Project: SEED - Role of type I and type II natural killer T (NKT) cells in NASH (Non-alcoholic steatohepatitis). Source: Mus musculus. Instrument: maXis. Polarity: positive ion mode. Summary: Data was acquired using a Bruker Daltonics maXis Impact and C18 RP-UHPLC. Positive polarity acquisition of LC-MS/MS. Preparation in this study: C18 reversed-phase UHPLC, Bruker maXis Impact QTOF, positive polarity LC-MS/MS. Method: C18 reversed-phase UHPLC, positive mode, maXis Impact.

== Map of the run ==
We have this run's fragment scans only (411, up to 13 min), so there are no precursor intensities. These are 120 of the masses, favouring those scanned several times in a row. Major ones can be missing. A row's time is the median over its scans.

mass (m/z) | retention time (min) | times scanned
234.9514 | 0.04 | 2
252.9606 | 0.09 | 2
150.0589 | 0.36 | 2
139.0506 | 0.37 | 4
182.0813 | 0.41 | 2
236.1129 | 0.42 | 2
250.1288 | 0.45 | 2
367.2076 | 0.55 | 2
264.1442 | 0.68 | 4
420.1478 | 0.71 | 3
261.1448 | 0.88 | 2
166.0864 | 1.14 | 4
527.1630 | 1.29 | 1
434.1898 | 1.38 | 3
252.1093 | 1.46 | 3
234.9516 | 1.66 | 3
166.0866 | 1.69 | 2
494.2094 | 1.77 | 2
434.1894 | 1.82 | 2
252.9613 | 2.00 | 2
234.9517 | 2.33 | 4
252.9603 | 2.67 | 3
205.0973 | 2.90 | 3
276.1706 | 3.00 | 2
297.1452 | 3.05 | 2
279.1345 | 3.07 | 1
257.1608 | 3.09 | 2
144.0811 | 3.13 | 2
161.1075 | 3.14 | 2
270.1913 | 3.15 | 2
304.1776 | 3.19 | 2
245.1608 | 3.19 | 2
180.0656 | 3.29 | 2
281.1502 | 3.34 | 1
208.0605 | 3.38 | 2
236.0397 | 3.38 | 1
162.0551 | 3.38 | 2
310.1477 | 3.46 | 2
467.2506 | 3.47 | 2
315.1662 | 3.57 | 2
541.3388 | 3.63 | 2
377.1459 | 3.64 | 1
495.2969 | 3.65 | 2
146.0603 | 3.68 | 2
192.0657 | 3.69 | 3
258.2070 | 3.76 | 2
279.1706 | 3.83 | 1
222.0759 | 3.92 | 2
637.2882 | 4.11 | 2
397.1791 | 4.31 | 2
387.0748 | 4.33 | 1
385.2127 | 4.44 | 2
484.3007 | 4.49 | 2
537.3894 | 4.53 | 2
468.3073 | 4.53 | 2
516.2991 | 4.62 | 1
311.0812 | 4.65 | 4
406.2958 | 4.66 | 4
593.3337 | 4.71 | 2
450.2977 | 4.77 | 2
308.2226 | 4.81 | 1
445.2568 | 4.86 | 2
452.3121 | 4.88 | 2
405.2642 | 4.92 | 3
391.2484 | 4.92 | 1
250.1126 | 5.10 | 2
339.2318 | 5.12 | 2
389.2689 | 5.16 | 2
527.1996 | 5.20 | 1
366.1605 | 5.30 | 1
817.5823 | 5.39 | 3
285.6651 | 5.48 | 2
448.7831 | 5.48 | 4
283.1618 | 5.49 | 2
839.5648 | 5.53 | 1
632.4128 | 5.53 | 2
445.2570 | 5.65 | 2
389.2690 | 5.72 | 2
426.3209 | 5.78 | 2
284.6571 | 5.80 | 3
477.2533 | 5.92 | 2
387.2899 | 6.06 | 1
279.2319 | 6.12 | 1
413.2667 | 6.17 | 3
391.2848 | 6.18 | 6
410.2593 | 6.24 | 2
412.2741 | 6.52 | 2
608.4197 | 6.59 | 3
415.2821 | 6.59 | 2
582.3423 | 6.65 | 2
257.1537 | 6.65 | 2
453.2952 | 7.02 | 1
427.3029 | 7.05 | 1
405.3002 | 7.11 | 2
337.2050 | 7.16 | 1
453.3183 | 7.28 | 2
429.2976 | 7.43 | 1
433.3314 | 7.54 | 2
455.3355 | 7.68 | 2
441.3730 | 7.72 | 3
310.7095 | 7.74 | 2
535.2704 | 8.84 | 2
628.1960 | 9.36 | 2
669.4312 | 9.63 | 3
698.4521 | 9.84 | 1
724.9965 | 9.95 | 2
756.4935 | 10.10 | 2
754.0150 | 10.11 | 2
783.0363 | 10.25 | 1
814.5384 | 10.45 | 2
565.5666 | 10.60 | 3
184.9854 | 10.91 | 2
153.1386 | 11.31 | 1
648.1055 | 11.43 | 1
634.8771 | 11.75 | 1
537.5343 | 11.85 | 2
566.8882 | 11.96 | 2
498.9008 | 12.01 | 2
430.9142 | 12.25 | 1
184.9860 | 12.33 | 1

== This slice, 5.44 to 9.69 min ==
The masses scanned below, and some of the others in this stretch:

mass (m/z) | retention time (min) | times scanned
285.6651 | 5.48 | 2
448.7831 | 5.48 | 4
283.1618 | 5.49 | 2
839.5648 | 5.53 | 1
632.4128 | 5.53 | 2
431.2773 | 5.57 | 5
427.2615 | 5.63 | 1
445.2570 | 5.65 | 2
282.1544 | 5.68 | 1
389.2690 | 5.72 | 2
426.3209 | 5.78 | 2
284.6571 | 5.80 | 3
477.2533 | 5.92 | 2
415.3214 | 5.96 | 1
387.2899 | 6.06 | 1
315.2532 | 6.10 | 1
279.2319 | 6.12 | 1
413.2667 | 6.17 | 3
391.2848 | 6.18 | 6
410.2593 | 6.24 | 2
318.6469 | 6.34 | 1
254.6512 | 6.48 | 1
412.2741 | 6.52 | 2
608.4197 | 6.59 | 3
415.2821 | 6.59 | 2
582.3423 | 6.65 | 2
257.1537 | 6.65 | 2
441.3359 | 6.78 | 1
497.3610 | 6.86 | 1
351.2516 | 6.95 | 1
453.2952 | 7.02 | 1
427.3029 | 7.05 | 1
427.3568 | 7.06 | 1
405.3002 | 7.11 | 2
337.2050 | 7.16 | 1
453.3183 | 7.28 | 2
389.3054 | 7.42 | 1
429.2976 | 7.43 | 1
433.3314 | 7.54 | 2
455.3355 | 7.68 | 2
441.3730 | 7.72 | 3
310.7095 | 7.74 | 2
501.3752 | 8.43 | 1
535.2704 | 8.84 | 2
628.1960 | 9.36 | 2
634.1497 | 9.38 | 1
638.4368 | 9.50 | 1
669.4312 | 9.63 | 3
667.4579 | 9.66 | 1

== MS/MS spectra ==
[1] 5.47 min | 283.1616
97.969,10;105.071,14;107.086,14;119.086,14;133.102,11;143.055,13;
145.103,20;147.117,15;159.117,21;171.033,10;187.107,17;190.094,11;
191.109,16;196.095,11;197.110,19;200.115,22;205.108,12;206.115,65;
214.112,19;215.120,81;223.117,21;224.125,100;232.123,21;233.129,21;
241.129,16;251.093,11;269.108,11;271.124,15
No annotation.

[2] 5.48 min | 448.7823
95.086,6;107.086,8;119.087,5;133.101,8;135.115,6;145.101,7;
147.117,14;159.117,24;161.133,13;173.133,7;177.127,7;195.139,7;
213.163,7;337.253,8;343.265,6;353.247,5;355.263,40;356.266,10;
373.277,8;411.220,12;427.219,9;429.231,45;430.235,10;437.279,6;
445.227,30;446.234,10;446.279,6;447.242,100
Fragments with one fitting formula: 173.133 C13H17+, 161.133 C12H17+, 159.117 C12H15+, 147.117 C11H15+, 145.101 C11H13+, 133.101 C10H13+, 107.086 C8H11+.

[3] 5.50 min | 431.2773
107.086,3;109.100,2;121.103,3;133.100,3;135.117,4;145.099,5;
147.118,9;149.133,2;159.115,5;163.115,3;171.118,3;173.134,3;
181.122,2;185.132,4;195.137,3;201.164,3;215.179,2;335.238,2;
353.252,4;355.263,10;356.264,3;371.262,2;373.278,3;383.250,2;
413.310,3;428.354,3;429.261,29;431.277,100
The ion is C24H40NaO5+. Likely class: Steroids and steroid derivatives.
Peaks:
- 431.277 = precursor
- 355.263 = C22H36NaO2+ loss of C2H4O3
- 335.238 = C24H31O+
- 201.164 = C15H21+
- 195.137 = C10H20NaO2+
- 185.132 = C14H17+
- 181.122 = C11H17O2+
- 171.118 = C13H15+
- 149.133 = C11H17+
- 147.118 = C11H15+
- 135.117 = C10H15+
- 107.086 = C8H11+

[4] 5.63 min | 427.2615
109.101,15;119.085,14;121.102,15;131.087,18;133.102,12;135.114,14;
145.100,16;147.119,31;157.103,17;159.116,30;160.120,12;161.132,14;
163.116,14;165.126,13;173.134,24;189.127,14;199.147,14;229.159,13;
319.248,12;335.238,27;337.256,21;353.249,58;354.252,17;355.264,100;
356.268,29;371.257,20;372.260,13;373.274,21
Fragments with one fitting formula: 161.132 C12H17+, 135.114 C5H15N2O2+, 133.102 C10H13+, 121.102 C9H13+.

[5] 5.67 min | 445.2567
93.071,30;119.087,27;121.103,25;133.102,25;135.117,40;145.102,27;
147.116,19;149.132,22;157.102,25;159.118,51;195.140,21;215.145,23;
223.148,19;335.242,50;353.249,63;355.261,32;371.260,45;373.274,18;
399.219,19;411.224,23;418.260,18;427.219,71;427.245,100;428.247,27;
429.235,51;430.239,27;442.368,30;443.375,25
Best ion formula, uncertain: C24H38NaO6+.

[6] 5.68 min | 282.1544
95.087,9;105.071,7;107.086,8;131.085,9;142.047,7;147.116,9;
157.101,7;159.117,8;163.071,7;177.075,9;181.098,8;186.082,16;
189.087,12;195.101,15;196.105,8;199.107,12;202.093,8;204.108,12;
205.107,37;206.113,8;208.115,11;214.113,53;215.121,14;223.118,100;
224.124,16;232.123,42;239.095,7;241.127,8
Precursor loses C6H6 to 204.108. Fragments with one fitting formula: 107.086 C8H11+.

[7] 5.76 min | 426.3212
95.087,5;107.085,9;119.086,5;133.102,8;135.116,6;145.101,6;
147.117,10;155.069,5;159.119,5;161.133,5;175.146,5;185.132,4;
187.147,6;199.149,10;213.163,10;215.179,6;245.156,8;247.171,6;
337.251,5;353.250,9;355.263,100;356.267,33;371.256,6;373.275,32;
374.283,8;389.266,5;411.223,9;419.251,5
Best ion formula, uncertain: C24H44NO5+. This ion alone may not settle the call.
Peaks:
- 373.275 = C24H37O3+ loss of 2 H2O + NH3
- 355.263 = C24H35O2+
- 215.179 = C16H23+
- 199.149 = C15H19+
- 185.132 = C14H17+
- 161.133 = C12H17+
- 147.117 = C11H15+
- 145.101 = C11H13+
- 133.102 = C10H13+
- 119.086 = C9H11+
- 107.085 = C8H11+

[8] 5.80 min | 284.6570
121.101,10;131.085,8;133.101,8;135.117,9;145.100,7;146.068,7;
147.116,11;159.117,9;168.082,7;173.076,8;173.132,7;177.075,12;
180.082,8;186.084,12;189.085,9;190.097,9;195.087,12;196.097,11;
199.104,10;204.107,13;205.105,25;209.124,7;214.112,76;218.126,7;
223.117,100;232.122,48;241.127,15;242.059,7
No confident match or formula.

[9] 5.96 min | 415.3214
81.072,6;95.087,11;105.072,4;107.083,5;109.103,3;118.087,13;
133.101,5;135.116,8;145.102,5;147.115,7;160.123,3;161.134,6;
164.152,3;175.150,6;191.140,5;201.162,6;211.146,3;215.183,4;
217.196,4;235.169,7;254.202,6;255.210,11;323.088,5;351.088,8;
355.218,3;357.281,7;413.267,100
The ion is C27H43O3+. This scan alone may not settle the call. Much of the strong signal is not assigned to this ion.

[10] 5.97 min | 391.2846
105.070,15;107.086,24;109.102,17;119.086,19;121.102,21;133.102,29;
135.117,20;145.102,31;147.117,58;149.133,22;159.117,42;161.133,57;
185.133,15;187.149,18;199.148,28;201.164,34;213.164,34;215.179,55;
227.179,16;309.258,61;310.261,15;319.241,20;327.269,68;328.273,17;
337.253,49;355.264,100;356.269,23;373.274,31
[M+H]+, C24H38O4, CC(CCC(=O)O)C1CCC2C3CCC4CC(O)CCC4(C)C3CC(=O)C12C, 12-Ketolithocholic acid [level 2]. (Steroids and steroid derivatives).
Peaks:
- 373.274 = C24H37O3+ loss of H2O
- 355.264 = C24H35O2+ loss of 2 H2O
- 337.253 = C24H33O+ loss of 3 H2O
- 327.269 = C23H35O+ loss of CH2O2 + H2O
- 309.258 = C23H33+
- 227.179 = C17H23+
- 215.179 = C16H23+
- 213.164 = C16H21+
- 201.164 = C15H21+
- 199.148 = C15H19+
- 187.149 = C14H19+
- 185.133 = C14H17+
- 161.133 = C12H17+
- 159.117 = C12H15+
- 149.133 = C11H17+
- 147.117 = C11H15+
- 145.102 = C11H13+
- 135.117 = C10H15+
- 133.102 = C10H13+
- 121.102 = C9H13+
- 119.086 = C9H11+
- 109.102 = C8H13+
- 107.086 = C8H11+
- 105.070 = C8H9+

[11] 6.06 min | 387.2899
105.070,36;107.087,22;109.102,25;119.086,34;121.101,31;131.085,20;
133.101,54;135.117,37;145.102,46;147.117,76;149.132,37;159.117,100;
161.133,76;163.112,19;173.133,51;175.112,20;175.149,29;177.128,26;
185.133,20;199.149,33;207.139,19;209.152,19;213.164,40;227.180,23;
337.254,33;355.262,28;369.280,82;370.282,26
Likely COC(=O)CCC(C)C1CCC2C3C(O)C(O)C4CC(O)CCC4(C)C3CCC12C or a close isomer (C25H42O5, [M+H-2H2O]+). Likely class: Steroids and steroid derivatives.
Peaks:
- 369.280 = C25H37O2+ loss of H2O
- 337.254 = C24H33O+
- 227.180 = C17H23+
- 213.164 = C16H21+
- 207.139 = C13H19O2+
- 199.149 = C15H19+
- 185.133 = C14H17+
- 177.128 = C12H17O+
- 175.149 = C13H19+
- 175.112 = C12H15O+
- 173.133 = C13H17+
- 163.112 = C11H15O+
- 161.133 = C12H17+
- 159.117 = C12H15+
- 149.132 = C11H17+
- 147.117 = C11H15+
- 145.102 = C11H13+
- 135.117 = C10H15+
- 133.101 = C10H13+
- 131.085 = C10H11+
- 121.101 = C9H13+
- 119.086 = C9H11+
- 109.102 = C8H13+
- 105.070 = C8H9+
Possible structures (probability):
- 0.23 COC(=O)CCC(C)C1CCC2C3C(O)C(O)C4CC(O)CCC4(C)C3CCC12C as [M+H-2H2O]+
- 0.08 COC(=O)CCC(C)C1CCC2C3C(O)CC4(O)CC(O)CCC4(C)C3CCC12C as [M+H-2H2O]+
- 0.04 COC(=O)CCC(C)C1CCC2C3CC(=O)C4CC(O)CCC4(C)C3CCC12C as [M+H-H2O]+
- 0.65 none of these

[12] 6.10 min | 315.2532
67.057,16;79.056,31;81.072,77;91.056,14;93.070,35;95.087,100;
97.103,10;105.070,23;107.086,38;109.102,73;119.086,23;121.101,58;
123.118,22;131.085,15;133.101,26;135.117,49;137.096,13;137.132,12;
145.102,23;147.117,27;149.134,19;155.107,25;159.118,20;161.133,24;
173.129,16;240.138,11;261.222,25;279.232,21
Likely formula C18H34O4 ([M+H]+, ion C18H35O4+).
Peaks:
- 279.232 = C18H31O2+ loss of 2 H2O
- 261.222 = C18H29O+ loss of 3 H2O
- 161.133 = C12H17+
- 159.118 = C12H15+
- 155.107 = C9H15O2+
- 149.134 = C11H17+
- 147.117 = C11H15+
- 145.102 = C11H13+
- 137.132 = C10H17+
- 137.096 = C9H13O+
- 135.117 = C10H15+
- 133.101 = C10H13+
- 131.085 = C10H11+
- 123.118 = C9H15+
- 121.101 = C9H13+
- 119.086 = C9H11+
- 109.102 = C8H13+
- 107.086 = C8H11+
- 105.070 = C8H9+
- 93.070 = C7H9+
Possible structures for C18H34O4 [M+H]+ (probability):
- 0.11 18-hydroxy-(9,10)-epoxy-octadecanoate, O=C(O)CCCCCCCC1OC1CCCCCCCCO
- 0.89 none of these

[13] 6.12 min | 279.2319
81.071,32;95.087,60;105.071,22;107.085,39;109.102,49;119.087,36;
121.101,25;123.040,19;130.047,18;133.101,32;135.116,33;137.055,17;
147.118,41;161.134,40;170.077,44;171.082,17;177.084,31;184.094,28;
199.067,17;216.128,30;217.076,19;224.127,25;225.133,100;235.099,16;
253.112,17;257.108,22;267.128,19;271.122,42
The ion is C18H31O2+. This scan alone may not settle the call. Much of the strong signal is not assigned to this ion.

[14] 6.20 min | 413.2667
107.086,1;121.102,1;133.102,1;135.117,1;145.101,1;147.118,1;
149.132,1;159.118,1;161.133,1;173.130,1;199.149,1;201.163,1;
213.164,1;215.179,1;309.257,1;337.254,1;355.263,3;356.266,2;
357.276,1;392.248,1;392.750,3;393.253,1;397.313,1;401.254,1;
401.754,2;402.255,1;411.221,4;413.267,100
This mass peaks at the same time as that of scan 10, and together they fit one molecule, C24H38O4, as [M+H]+ there and [M+Na]+ here. So this ion is probably C24H38NaO4+.
Peaks:
- 413.267 = precursor
- 355.263 = C24H35O2+
- 337.254 = C24H33O+
- 215.179 = C16H23+
- 213.164 = C16H21+
- 199.149 = C15H19+
- 161.133 = C12H17+
- 149.132 = C11H17+
- 147.118 = C11H15+
- 145.101 = C11H13+
- 135.117 = C10H15+
- 133.102 = C10H13+
- 121.102 = C9H13+
- 107.086 = C8H11+

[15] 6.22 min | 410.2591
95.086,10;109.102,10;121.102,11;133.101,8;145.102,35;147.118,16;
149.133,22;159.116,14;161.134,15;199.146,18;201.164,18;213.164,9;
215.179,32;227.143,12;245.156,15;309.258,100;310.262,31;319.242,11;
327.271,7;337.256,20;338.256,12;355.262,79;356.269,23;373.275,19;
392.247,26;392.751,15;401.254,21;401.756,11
Fragments with one fitting formula: 149.133 C11H17+, 147.118 C11H15+, 145.102 C11H13+, 121.102 C9H13+, 95.086 C7H11+.

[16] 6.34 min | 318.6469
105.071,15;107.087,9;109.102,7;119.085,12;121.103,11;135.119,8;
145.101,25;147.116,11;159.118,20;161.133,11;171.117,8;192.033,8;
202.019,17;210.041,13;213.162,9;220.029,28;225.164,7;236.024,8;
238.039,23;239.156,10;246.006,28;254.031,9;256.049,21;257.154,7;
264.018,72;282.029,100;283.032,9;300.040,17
Fragments with one fitting formula: 109.102 C8H13+.

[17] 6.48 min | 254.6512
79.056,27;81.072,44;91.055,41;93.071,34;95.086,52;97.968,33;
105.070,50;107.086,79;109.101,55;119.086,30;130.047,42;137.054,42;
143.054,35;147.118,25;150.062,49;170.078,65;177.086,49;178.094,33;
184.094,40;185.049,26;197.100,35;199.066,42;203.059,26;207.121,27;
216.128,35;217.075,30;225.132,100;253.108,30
Not annotated.

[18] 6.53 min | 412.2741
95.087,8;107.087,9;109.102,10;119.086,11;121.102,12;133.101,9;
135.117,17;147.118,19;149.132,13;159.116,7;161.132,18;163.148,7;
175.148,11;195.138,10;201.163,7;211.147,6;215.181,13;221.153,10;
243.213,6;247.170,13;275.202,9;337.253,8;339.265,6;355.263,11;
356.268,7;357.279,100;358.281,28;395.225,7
Fragments with one fitting formula: 149.132 C11H17+, 147.118 C11H15+, 135.117 C10H15+, 133.101 C10H13+, 121.102 C9H13+, 119.086 C9H11+.

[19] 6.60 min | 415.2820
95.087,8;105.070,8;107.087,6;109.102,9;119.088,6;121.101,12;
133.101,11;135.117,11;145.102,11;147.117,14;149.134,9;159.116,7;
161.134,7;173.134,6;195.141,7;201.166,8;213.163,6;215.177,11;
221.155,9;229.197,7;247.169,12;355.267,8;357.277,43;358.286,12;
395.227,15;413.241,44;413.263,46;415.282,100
The ion is C24H40NaO4+. This scan alone may not settle the call.

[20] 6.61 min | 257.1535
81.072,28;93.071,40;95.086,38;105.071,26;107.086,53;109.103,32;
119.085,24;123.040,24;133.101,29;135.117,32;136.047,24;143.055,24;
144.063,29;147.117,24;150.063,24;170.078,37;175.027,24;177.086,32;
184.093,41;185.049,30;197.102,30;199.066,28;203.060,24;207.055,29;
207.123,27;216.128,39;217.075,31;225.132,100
Best ion formula, uncertain: C17H21O2+. Much of the strong signal is not assigned to this ion.

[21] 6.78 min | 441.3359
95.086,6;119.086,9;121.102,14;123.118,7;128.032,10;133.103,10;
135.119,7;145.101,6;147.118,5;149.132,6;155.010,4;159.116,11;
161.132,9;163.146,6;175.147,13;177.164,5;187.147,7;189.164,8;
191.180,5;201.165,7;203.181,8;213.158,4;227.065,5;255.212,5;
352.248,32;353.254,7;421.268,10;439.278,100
Best ion formula, uncertain: C29H45O3+. Much of the strong signal is not assigned to this ion.

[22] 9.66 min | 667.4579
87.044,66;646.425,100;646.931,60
Best ion formula, uncertain: C41H63O7+.

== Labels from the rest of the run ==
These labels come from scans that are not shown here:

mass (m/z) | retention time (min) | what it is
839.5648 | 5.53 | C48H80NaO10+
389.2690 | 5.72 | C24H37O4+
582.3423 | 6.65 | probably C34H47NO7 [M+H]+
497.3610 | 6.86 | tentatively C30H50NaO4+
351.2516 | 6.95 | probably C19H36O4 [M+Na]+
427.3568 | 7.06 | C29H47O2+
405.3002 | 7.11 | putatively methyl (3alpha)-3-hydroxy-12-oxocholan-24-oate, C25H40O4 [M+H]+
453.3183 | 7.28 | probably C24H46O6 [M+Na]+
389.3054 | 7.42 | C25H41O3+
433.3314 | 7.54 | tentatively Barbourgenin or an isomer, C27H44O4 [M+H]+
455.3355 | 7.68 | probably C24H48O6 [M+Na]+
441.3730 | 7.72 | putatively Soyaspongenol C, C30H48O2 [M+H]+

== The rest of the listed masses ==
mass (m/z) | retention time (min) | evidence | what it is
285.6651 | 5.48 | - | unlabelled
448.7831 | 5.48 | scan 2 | unlabelled
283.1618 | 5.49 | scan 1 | unlabelled
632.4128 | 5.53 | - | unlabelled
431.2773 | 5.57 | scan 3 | C24H40NaO5+
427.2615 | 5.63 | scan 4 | unlabelled
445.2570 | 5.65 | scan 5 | tentatively C24H38NaO6+
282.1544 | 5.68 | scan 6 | unlabelled
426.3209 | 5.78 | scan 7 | tentatively C24H44NO5+
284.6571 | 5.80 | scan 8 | unlabelled
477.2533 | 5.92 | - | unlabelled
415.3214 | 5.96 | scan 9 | probably C27H43O3+ (the spectrum may be mixed)
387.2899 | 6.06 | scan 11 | likely COC(=O)CCC(C)C1CCC2C3C(O)C(O)C4CC(O)CCC4(C)C3CCC12C or an isomer, C25H42O5 [M+H-2H2O]+
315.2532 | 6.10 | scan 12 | probably C18H34O4 [M+H]+
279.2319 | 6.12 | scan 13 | probably C18H31O2+ (the spectrum may be mixed)
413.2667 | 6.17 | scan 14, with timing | probably [M+Na]+ of the molecule that gives 391.2848 (putatively 12-Ketolithocholic acid)
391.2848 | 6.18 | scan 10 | putatively 12-Ketolithocholic acid, C24H38O4 [M+H]+
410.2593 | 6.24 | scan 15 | unlabelled
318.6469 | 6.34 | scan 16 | unlabelled
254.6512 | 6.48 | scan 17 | unlabelled
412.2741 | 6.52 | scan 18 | unlabelled
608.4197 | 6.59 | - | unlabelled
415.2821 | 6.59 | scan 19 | probably C24H40NaO4+
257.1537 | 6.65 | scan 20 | tentatively C17H21O2+ (the spectrum may be mixed)
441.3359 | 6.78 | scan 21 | tentatively C29H45O3+ (the spectrum may be mixed)
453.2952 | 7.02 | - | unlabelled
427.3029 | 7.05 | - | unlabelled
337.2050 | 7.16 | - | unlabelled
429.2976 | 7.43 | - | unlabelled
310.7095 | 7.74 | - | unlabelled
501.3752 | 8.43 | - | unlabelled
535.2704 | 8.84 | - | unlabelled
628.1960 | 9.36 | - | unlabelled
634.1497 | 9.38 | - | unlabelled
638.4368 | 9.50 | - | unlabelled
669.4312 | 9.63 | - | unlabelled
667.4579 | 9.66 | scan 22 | tentatively C41H63O7+

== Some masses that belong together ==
- At 6.18 min, 2 masses probably come from one molecule, putatively 12-Ketolithocholic acid (C24H38O4): 391.2848 [M+H]+ and 413.2667 [M+Na]+.